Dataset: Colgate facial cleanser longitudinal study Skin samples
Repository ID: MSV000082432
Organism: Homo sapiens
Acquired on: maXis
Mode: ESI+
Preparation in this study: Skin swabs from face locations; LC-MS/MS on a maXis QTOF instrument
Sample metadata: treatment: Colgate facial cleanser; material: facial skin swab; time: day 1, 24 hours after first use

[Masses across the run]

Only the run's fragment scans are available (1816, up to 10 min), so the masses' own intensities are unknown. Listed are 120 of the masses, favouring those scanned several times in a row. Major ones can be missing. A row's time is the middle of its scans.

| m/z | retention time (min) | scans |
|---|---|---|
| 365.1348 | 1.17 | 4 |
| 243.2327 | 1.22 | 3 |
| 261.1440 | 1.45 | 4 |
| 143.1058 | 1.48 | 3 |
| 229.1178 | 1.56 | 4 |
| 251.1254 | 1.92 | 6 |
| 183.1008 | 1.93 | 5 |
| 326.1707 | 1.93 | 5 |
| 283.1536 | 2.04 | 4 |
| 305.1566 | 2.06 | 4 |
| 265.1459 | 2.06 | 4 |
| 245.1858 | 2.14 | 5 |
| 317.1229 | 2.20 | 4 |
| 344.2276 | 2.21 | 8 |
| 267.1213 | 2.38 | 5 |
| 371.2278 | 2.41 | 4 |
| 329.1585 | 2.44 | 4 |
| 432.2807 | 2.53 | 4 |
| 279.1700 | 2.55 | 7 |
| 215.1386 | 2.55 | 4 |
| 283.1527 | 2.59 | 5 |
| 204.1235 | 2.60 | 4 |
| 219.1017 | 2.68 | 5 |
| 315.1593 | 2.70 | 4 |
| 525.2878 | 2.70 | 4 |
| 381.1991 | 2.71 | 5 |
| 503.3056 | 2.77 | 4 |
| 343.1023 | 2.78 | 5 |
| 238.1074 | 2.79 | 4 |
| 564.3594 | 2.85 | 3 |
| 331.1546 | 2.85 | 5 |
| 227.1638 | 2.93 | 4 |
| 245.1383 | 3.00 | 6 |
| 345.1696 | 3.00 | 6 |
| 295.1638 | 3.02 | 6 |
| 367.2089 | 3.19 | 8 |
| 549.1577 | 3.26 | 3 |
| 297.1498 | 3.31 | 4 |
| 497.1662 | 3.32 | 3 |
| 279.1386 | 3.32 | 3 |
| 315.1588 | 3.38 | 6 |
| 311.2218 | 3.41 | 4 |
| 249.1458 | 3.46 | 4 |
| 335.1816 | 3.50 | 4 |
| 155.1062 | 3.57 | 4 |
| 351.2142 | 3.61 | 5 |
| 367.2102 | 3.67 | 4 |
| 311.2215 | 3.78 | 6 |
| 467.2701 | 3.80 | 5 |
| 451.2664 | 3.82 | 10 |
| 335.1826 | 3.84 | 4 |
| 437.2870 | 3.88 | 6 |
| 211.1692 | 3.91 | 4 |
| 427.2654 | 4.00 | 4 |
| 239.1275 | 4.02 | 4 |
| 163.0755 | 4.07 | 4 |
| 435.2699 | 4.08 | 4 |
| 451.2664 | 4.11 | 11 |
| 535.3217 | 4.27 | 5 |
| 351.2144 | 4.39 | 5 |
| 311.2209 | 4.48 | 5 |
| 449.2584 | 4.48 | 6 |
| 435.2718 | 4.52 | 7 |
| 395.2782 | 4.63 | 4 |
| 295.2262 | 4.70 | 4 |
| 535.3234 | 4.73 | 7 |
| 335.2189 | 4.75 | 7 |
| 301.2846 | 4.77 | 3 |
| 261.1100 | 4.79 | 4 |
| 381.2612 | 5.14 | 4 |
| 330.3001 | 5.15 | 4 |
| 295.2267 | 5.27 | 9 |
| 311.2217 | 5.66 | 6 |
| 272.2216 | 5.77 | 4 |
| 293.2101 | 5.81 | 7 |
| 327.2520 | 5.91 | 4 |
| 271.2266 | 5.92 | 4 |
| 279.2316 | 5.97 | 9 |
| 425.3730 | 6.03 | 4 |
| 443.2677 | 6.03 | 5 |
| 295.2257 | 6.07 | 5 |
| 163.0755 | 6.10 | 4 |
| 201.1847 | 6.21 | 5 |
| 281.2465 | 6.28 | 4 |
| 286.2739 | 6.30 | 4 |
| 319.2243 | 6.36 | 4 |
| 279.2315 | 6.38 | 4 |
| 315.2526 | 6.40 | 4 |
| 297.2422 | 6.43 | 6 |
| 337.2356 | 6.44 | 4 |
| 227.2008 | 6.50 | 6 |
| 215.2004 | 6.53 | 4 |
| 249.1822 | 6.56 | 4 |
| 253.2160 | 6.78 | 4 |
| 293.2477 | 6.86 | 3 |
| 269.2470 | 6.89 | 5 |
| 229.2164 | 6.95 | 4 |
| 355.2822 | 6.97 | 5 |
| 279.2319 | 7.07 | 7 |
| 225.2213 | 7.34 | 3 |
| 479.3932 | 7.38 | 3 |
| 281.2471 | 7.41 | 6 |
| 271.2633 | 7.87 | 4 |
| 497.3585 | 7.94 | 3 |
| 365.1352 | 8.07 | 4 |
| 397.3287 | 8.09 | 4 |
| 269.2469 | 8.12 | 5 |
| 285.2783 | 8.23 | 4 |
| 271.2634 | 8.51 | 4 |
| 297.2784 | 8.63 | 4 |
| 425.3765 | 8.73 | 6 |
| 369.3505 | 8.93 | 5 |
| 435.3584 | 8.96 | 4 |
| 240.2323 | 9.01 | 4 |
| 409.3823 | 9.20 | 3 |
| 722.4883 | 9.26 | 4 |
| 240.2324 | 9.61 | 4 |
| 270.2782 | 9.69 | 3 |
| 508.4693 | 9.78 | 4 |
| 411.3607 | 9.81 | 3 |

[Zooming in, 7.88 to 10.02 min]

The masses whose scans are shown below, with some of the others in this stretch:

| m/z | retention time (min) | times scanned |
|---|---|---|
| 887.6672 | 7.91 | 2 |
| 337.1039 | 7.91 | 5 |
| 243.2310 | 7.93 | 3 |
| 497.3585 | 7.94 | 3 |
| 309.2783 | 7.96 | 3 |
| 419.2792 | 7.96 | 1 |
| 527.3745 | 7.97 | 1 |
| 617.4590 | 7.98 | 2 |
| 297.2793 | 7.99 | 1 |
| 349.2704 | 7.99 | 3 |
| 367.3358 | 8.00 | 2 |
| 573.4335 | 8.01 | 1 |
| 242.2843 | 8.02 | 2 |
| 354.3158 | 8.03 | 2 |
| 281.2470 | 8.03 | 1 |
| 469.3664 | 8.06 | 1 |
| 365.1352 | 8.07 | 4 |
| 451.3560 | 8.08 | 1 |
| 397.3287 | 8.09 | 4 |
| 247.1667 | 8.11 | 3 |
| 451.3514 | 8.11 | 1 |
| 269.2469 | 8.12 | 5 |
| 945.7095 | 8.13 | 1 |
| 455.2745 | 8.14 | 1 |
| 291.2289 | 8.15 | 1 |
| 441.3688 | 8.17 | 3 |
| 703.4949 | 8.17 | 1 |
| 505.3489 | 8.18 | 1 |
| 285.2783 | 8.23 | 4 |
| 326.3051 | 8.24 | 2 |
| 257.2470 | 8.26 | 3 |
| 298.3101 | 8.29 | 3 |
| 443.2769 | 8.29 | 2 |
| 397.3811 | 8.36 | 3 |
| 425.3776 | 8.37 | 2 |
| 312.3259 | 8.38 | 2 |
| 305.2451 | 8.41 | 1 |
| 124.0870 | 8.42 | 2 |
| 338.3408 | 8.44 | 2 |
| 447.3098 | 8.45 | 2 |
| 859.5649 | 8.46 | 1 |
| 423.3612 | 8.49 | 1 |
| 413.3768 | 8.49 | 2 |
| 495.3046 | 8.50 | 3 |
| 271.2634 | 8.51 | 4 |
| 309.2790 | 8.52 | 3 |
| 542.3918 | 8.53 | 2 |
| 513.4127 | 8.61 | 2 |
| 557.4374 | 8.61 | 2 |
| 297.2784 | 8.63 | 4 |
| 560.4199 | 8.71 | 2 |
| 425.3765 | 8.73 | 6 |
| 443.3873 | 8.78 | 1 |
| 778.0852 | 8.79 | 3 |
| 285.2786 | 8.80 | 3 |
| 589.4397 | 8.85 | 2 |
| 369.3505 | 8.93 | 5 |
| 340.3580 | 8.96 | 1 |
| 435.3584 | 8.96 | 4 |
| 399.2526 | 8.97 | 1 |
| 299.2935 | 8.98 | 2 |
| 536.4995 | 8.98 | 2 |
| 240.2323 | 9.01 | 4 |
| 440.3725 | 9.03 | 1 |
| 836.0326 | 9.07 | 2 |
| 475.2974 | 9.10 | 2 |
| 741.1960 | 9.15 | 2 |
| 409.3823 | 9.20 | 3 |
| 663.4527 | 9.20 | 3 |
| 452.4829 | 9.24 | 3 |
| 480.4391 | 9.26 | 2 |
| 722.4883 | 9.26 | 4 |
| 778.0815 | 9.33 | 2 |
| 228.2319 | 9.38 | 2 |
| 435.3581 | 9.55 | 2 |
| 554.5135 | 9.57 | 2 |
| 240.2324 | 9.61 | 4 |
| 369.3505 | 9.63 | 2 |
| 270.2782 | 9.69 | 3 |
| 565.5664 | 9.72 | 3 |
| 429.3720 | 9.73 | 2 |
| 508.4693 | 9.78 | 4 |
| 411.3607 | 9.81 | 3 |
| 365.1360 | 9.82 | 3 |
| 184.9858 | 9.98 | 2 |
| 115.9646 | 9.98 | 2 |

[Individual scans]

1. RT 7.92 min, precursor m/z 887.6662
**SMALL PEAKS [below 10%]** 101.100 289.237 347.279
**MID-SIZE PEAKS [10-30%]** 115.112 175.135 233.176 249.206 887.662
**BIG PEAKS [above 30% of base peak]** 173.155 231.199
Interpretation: Ion formula probably C46H95O15+. Estimated probability 0.64. Class: Organooxygen compounds.
Candidates for C46H94O15 [M+H]+, with the chance of each: CCCCOCC(C)OCC(C)OCC(C)OCC(C)OCC(C)OCC(C)OCC(C)OCC(C)OCC(C)OCC(C)OCC(C)OCC(C)OCC(C)OCC(C)O (37%) | CCCCOC(C)COC(C)COC(C)COC(C)COC(C)COC(C)COC(C)COC(C)COC(C)COC(C)COC(C)COC(C)COC(C)COC(C)CO (14%) | not listed (49%)
Peaks: 115.112 = C7H15O+ | 173.155 = C10H21O2+ | 233.176 = C12H25O4+ | 249.206 = C13H29O4+ | 289.237 = C16H33O4+ | 347.279 = C19H39O5+ | 887.662 = C46H95O15+ (precursor)

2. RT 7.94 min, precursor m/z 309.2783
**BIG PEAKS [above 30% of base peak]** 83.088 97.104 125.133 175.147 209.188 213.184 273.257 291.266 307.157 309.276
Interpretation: A weak lead: FA 20:2, C20H36O2, [M+H]+.

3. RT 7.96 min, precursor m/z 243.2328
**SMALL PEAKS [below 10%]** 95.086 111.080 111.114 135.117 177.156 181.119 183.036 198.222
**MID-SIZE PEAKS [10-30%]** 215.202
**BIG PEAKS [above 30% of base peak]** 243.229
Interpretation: Precursor loses C2H4 to 215.202. Tentative formulas, best first: C15H31O2+ 0.22. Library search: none.

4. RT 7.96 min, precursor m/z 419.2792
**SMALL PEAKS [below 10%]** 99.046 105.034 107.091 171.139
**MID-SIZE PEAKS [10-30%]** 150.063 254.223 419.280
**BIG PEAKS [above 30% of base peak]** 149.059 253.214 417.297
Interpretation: Ion formula probably C25H39O5+. A better scan would help confirm this. Estimated probability 0.69.
Peaks: 105.034 = C7H5O+ | 149.059 = C9H9O2+ | 171.139 = C10H19O2+ | 253.214 = C16H29O2+ loss of C9H10O3 | 419.280 = C25H39O5+ (precursor)

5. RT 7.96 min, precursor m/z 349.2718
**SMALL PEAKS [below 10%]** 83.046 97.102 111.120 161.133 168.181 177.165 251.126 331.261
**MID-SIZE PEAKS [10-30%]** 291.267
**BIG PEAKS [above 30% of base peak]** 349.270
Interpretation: Precursor loses H2O to 331.261. Tentative formulas, best first: C22H37O3+ 0.90. Assuming C22H37O3+: peaks explained: 331.261 C22H35O2+, 291.267 C20H35O+, 177.165 C13H21+, 161.133 C12H17+, 97.102 C7H13+. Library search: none.

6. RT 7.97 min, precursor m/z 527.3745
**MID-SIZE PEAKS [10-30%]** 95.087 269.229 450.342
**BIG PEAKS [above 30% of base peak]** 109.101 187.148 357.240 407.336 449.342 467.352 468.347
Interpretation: Ion formula probably C33H51O5+.

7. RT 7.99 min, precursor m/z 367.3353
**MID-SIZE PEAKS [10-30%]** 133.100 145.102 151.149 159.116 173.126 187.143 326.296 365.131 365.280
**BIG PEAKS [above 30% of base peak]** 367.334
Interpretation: Ion formula probably C27H43+. A better scan would help confirm this.

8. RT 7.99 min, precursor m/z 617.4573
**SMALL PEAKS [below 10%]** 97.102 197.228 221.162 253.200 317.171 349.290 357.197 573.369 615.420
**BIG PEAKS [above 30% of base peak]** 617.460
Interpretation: Fragments with one fitting formula: 97.102 C7H13+. No confident formula. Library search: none.

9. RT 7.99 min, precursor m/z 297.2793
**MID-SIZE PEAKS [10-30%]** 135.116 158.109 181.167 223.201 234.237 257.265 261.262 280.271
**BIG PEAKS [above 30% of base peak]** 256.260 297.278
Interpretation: Ion formula C19H37O2+; adduct and structure open. A better scan would help confirm this. Some main peaks are unassigned, so the spectrum may be mixed.

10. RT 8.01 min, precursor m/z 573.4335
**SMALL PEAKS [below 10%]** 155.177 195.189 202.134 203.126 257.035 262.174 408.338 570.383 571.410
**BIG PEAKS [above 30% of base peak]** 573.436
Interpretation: Ion formula probably C30H62NaO8+. Another ion of the same compound would help confirm this.

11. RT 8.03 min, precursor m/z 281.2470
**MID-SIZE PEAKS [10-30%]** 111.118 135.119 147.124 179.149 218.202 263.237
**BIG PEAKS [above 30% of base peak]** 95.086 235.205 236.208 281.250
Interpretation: Precursor loses H2O to 263.237, C2H6O to 235.205. Fragments with one fitting formula: 95.086 C7H11+. No confident formula. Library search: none.

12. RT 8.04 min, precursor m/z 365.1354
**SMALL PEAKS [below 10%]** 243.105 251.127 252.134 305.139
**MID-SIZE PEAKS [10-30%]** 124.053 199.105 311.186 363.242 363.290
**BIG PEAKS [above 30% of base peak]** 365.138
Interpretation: Ion formula probably C20H22NaO5+. A better scan would help confirm this.

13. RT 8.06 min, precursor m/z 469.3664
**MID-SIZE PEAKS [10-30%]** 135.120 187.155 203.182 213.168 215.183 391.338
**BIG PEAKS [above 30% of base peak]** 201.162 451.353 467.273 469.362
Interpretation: Ion formula probably C31H49O3+. Some main peaks are unassigned, so the spectrum may be mixed.

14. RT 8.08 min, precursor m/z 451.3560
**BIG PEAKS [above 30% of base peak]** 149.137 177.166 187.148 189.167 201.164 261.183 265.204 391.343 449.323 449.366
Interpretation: No confident formula. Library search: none.

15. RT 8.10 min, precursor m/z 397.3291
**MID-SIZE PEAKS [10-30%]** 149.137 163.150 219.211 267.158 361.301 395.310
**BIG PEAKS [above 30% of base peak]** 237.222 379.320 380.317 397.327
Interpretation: Ion formula probably C24H45O4+. Estimated probability 0.60.
Peaks: 219.211 = C16H27+ loss of C8H18O4 | 237.222 = C16H29O+ loss of C8H16O3 | 379.320 = C24H43O3+ loss of H2O | 397.327 = C24H45O4+ (precursor)

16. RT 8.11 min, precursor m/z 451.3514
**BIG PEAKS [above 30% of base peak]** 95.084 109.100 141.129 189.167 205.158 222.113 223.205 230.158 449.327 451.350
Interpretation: Ion formula probably C26H47N2O4+. This spectrum alone may not be enough to confirm it.

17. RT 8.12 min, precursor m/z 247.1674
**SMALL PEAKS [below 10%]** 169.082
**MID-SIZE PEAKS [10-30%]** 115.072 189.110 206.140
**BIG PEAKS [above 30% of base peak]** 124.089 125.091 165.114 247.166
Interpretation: Ion formula C12H19N6+; adduct and structure open. A better scan would help confirm this.

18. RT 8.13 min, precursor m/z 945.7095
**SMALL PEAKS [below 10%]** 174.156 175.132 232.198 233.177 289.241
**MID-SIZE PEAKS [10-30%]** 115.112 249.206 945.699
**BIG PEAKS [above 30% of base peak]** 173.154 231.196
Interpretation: Ion formula probably C49H101O16+. Estimated probability 0.53. Class: Organooxygen compounds.
Candidates for C49H100O16 [M+H]+, with the chance of each: CCCCOC(C)COC(C)COC(C)COC(C)COC(C)COC(C)COC(C)COC(C)COC(C)COC(C)COC(C)COC(C)COC(C)COC(C)COC(C)CO (11%) | CCCCOCC(C)OCC(C)OCC(C)OCC(C)OCC(C)OCC(C)OCC(C)OCC(C)OCC(C)OCC(C)OCC(C)OCC(C)OCC(C)OCC(C)OCC(C)O (in silico) (7%) | CC(C)COC(C)COC(C)COC(C)COC(C)COC(C)COC(C)COC(C)COC(C)COC(C)COC(C)COC(C)COC(C)COC(C)COC(C)COC(C)CO (6%) | not listed (76%)
Peaks: 115.112 = C7H15O+ | 173.154 = C10H21O2+ | 175.132 = C9H19O3+ | 231.196 = C13H27O3+ | 249.206 = C13H29O4+ | 945.699 = C49H101O16+ (precursor)

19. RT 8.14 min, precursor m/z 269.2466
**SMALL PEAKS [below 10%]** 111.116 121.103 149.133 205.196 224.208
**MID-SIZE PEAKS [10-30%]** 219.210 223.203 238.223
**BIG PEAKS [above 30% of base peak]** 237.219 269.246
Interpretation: Ion formula C17H33O2+; adduct and structure open. Estimated probability 1.00. Class: Fatty Acyls.
Peaks: 111.116 = C8H15+ loss of C9H18O2 | 205.196 = C15H25+ | 219.210 = C16H27+ | 237.219 = C16H29O+ loss of CH4O | 269.246 = C17H33O2+ (precursor)

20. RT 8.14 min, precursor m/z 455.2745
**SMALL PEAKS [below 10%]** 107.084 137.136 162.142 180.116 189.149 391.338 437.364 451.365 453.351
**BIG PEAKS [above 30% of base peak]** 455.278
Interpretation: Ion formula probably C26H40NaO5+. Another ion of the same compound would help confirm this.

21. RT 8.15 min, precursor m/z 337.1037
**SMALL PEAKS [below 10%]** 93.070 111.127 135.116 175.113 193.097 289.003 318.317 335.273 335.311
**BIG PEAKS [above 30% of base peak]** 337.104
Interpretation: Ion formula probably C18H18NaO5+.

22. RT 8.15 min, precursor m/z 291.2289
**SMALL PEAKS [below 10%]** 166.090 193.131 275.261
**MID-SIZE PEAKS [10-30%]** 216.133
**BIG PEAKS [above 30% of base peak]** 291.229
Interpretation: Ion formula C17H32NaO2+; adduct and structure open. Another ion of the same compound would help confirm this.

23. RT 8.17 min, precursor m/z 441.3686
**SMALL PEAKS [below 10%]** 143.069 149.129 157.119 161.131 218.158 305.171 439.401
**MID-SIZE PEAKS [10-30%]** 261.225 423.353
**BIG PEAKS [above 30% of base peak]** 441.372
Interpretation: Ion formula probably C30H49O2+. A better scan would help confirm this.

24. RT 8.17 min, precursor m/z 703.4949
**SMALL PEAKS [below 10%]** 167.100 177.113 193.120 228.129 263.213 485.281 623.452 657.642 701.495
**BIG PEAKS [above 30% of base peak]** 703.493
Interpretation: Ion formula probably C36H72NaO11+. Another ion of the same compound would help confirm this.

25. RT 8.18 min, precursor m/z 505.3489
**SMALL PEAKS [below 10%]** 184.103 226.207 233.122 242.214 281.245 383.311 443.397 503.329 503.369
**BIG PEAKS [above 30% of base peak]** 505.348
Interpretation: Ion formula probably C30H49O6+. A better scan would help confirm this.

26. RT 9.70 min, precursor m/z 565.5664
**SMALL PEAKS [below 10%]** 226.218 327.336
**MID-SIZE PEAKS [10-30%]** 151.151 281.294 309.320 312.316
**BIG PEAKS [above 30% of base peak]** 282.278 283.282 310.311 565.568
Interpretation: Ion formula probably C36H73N2O2+. Estimated probability 0.58.
Candidates for C36H72N2O2 [M+H]+, with the chance of each: N-[2-(hexadecanoylamino)ethyl]octadecanamide, CCCCCCCCCCCCCCCCCC(=O)NCCNC(=O)CCCCCCCCCCCCCCC (20%) | N-[4-(hexadecanoylamino)butyl]hexadecanamide, CCCCCCCCCCCCCCCC(=O)NCCCCNC(=O)CCCCCCCCCCCCCCC (11%) | not listed (69%)
Peaks: 226.218 = C14H28NO+ | 281.294 = C18H37N2+ | 282.278 = C18H36NO+ | 310.311 = C20H40NO+ | 327.336 = C20H43N2O+ | 565.568 = C36H73N2O2+ (precursor)

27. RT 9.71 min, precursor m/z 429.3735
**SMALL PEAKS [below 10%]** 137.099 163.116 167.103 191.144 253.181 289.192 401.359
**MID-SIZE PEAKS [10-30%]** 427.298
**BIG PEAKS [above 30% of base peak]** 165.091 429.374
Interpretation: Ion formula probably C29H49O2+.

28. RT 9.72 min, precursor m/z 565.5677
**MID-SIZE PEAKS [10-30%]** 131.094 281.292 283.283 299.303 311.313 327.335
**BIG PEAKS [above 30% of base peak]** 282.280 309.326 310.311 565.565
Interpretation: [M+H]+ of C36H72N2O2; probably N-[2-(hexadecanoylamino)ethyl]octadecanamide, CCCCCCCCCCCCCCCCCC(=O)NCCNC(=O)CCCCCCCCCCCCCCC or a near isomer. Estimated probability 0.71.
Peaks: 281.292 = C18H37N2+ | 282.280 = C18H36NO+ | 299.303 = C18H39N2O+ | 309.326 = C20H41N2+ | 310.311 = C20H40NO+ | 327.335 = C20H43N2O+ | 565.565 = C36H73N2O2+ (precursor)

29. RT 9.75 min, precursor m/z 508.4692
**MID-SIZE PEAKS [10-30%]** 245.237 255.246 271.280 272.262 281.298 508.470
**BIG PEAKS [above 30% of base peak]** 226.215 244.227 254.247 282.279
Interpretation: Probably Cer 32:2;O2, C32H61NO3, as [M+H]+. Estimated probability 0.86.
Peaks: 226.215 = C14H28NO+ | 244.227 = C14H30NO2+ | 254.247 = C16H32NO+ | 282.279 = C18H36NO+ | 508.470 = C32H62NO3+ (precursor)

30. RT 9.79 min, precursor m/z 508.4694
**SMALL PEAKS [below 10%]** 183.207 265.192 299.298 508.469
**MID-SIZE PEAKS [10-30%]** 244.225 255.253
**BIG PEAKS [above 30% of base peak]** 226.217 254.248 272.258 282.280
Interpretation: Probably Cer 32:2;O2, C32H61NO3, as [M+H]+. Estimated probability 0.86.
Peaks: 226.217 = C14H28NO+ | 244.225 = C14H30NO2+ | 254.248 = C16H32NO+ | 272.258 = C16H34NO2+ | 282.280 = C18H36NO+ | 508.469 = C32H62NO3+ (precursor)

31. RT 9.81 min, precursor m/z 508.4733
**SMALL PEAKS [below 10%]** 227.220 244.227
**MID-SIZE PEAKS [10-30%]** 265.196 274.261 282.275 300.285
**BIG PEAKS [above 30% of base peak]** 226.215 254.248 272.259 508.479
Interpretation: Ion formula probably C32H62NO3+. Estimated probability 0.58.
Peaks: 226.215 = C14H28NO+ | 244.227 = C14H30NO2+ | 254.248 = C16H32NO+ | 272.259 = C16H34NO2+

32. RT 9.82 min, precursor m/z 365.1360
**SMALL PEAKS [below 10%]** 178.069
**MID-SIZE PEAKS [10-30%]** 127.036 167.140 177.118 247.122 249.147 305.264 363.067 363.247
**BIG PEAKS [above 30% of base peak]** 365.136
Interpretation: Ion formula C20H22NaO5+; adduct and structure open. Another ion of the same compound would help confirm this.

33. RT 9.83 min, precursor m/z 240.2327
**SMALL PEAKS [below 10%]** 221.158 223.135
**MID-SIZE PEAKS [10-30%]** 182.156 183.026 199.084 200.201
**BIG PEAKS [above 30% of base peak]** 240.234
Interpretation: Ion formula probably C15H30NO+. A better scan would help confirm this.

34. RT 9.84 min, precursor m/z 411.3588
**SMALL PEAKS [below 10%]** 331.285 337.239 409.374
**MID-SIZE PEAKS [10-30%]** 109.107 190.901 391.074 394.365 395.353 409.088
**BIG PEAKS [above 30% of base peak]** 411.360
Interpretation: Ion formula probably C29H47O+. A better scan would help confirm this.

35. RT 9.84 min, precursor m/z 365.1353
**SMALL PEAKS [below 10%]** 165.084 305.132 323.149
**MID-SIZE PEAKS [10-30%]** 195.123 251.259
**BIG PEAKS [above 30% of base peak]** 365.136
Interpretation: Ion formula probably C20H22NaO5+. Another ion of the same compound would help confirm this.

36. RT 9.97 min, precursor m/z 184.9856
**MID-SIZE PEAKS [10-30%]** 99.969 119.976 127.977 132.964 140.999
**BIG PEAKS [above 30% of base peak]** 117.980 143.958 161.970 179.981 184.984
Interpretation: Likely inorganic or metal-containing ion. Estimated probability 0.80.

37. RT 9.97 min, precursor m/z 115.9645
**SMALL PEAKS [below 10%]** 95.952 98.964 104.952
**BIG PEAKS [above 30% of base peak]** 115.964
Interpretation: Likely inorganic or metal-containing ion. Estimated probability 0.80.

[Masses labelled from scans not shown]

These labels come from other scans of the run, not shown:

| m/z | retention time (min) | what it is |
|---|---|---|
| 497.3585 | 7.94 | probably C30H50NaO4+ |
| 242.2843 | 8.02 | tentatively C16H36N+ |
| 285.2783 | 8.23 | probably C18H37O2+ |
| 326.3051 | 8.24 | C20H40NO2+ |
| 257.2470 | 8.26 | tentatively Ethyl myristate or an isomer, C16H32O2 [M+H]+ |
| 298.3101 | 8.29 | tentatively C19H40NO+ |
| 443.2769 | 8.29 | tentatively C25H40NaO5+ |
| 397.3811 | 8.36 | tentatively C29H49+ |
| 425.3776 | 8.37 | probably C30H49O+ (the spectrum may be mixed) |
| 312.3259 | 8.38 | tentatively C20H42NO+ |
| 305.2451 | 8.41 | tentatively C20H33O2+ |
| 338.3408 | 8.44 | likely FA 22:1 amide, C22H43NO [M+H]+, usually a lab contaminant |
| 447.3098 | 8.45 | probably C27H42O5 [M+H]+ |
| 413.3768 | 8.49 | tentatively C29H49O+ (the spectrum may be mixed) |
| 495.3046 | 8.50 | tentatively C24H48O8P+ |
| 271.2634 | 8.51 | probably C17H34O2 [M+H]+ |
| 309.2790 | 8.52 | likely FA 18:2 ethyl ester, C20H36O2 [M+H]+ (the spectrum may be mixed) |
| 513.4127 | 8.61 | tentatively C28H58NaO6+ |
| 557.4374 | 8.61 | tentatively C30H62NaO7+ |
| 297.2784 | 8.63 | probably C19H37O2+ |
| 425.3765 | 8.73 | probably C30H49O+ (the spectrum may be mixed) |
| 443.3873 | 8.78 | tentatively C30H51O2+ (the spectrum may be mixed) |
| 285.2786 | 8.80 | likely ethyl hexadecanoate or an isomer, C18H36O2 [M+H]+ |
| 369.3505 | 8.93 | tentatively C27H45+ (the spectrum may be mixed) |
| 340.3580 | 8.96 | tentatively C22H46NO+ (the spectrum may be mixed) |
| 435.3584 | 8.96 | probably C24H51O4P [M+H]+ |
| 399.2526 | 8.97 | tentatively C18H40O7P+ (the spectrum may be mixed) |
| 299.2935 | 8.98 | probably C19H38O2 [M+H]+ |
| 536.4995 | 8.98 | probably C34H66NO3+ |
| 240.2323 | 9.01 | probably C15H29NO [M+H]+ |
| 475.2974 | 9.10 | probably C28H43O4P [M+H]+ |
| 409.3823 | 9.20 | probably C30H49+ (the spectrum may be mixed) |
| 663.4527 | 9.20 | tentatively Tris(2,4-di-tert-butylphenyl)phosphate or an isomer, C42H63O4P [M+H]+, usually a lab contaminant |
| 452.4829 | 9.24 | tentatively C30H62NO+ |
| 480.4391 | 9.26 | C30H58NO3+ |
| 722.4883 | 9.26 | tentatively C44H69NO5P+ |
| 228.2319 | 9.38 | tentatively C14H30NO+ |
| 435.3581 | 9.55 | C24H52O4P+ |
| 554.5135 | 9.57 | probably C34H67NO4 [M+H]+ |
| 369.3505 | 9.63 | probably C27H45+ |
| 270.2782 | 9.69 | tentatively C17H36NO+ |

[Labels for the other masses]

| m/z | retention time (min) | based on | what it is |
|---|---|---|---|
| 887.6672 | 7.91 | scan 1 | tentatively C46H95O15+ |
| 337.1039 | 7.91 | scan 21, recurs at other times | tentatively C18H18NaO5+ (perhaps background, or a peak's tail) |
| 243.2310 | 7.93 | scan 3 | unknown |
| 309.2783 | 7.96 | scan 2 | tentatively FA 20:2, C20H36O2 [M+H]+ |
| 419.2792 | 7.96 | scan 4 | tentatively C25H39O5+ |
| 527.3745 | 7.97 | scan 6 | tentatively C33H51O5+ |
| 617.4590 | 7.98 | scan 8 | unknown |
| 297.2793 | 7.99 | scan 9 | probably C19H37O2+ (the spectrum may be mixed) |
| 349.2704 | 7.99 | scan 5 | unknown |
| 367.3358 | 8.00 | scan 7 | tentatively C27H43+ |
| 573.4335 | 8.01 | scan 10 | tentatively C30H62NaO8+ |
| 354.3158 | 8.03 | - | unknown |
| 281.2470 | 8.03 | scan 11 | unknown |
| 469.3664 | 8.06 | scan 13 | tentatively C31H49O3+ (the spectrum may be mixed) |
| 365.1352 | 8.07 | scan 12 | tentatively C20H22NaO5+ |
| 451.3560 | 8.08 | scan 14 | unknown |
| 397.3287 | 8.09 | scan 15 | tentatively C24H45O4+ |
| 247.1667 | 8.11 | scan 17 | probably C12H19N6+ |
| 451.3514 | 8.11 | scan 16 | tentatively C26H47N2O4+ |
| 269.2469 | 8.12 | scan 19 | C17H33O2+ |
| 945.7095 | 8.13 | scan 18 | tentatively C49H101O16+ |
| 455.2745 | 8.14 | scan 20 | tentatively C26H40NaO5+ |
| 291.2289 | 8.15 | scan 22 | probably C17H32NaO2+ |
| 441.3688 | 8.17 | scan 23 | tentatively C30H49O2+ |
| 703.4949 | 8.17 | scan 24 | tentatively C36H72NaO11+ |
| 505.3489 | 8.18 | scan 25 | tentatively C30H49O6+ |
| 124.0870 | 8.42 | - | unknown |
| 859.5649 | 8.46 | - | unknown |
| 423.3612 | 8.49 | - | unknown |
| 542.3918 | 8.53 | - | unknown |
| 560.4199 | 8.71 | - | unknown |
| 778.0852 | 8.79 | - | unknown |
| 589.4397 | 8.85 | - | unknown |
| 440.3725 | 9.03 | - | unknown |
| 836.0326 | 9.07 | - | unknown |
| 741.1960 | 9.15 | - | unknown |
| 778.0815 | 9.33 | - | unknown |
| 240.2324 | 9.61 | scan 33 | tentatively C15H30NO+ |
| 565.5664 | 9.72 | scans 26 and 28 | likely N-[2-(hexadecanoylamino)ethyl]octadecanamide or an isomer, C36H72N2O2 [M+H]+, usually a lab contaminant |
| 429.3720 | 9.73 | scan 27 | tentatively C29H49O2+ |
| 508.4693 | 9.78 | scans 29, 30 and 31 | likely Cer 32:2;O2, C32H61NO3 [M+H]+ |
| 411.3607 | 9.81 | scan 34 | tentatively C29H47O+ |
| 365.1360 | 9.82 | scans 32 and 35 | probably C20H22NaO5+ |
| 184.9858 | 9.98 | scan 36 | probably an inorganic or metal-containing ion |
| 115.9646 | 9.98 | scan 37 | probably an inorganic or metal-containing ion |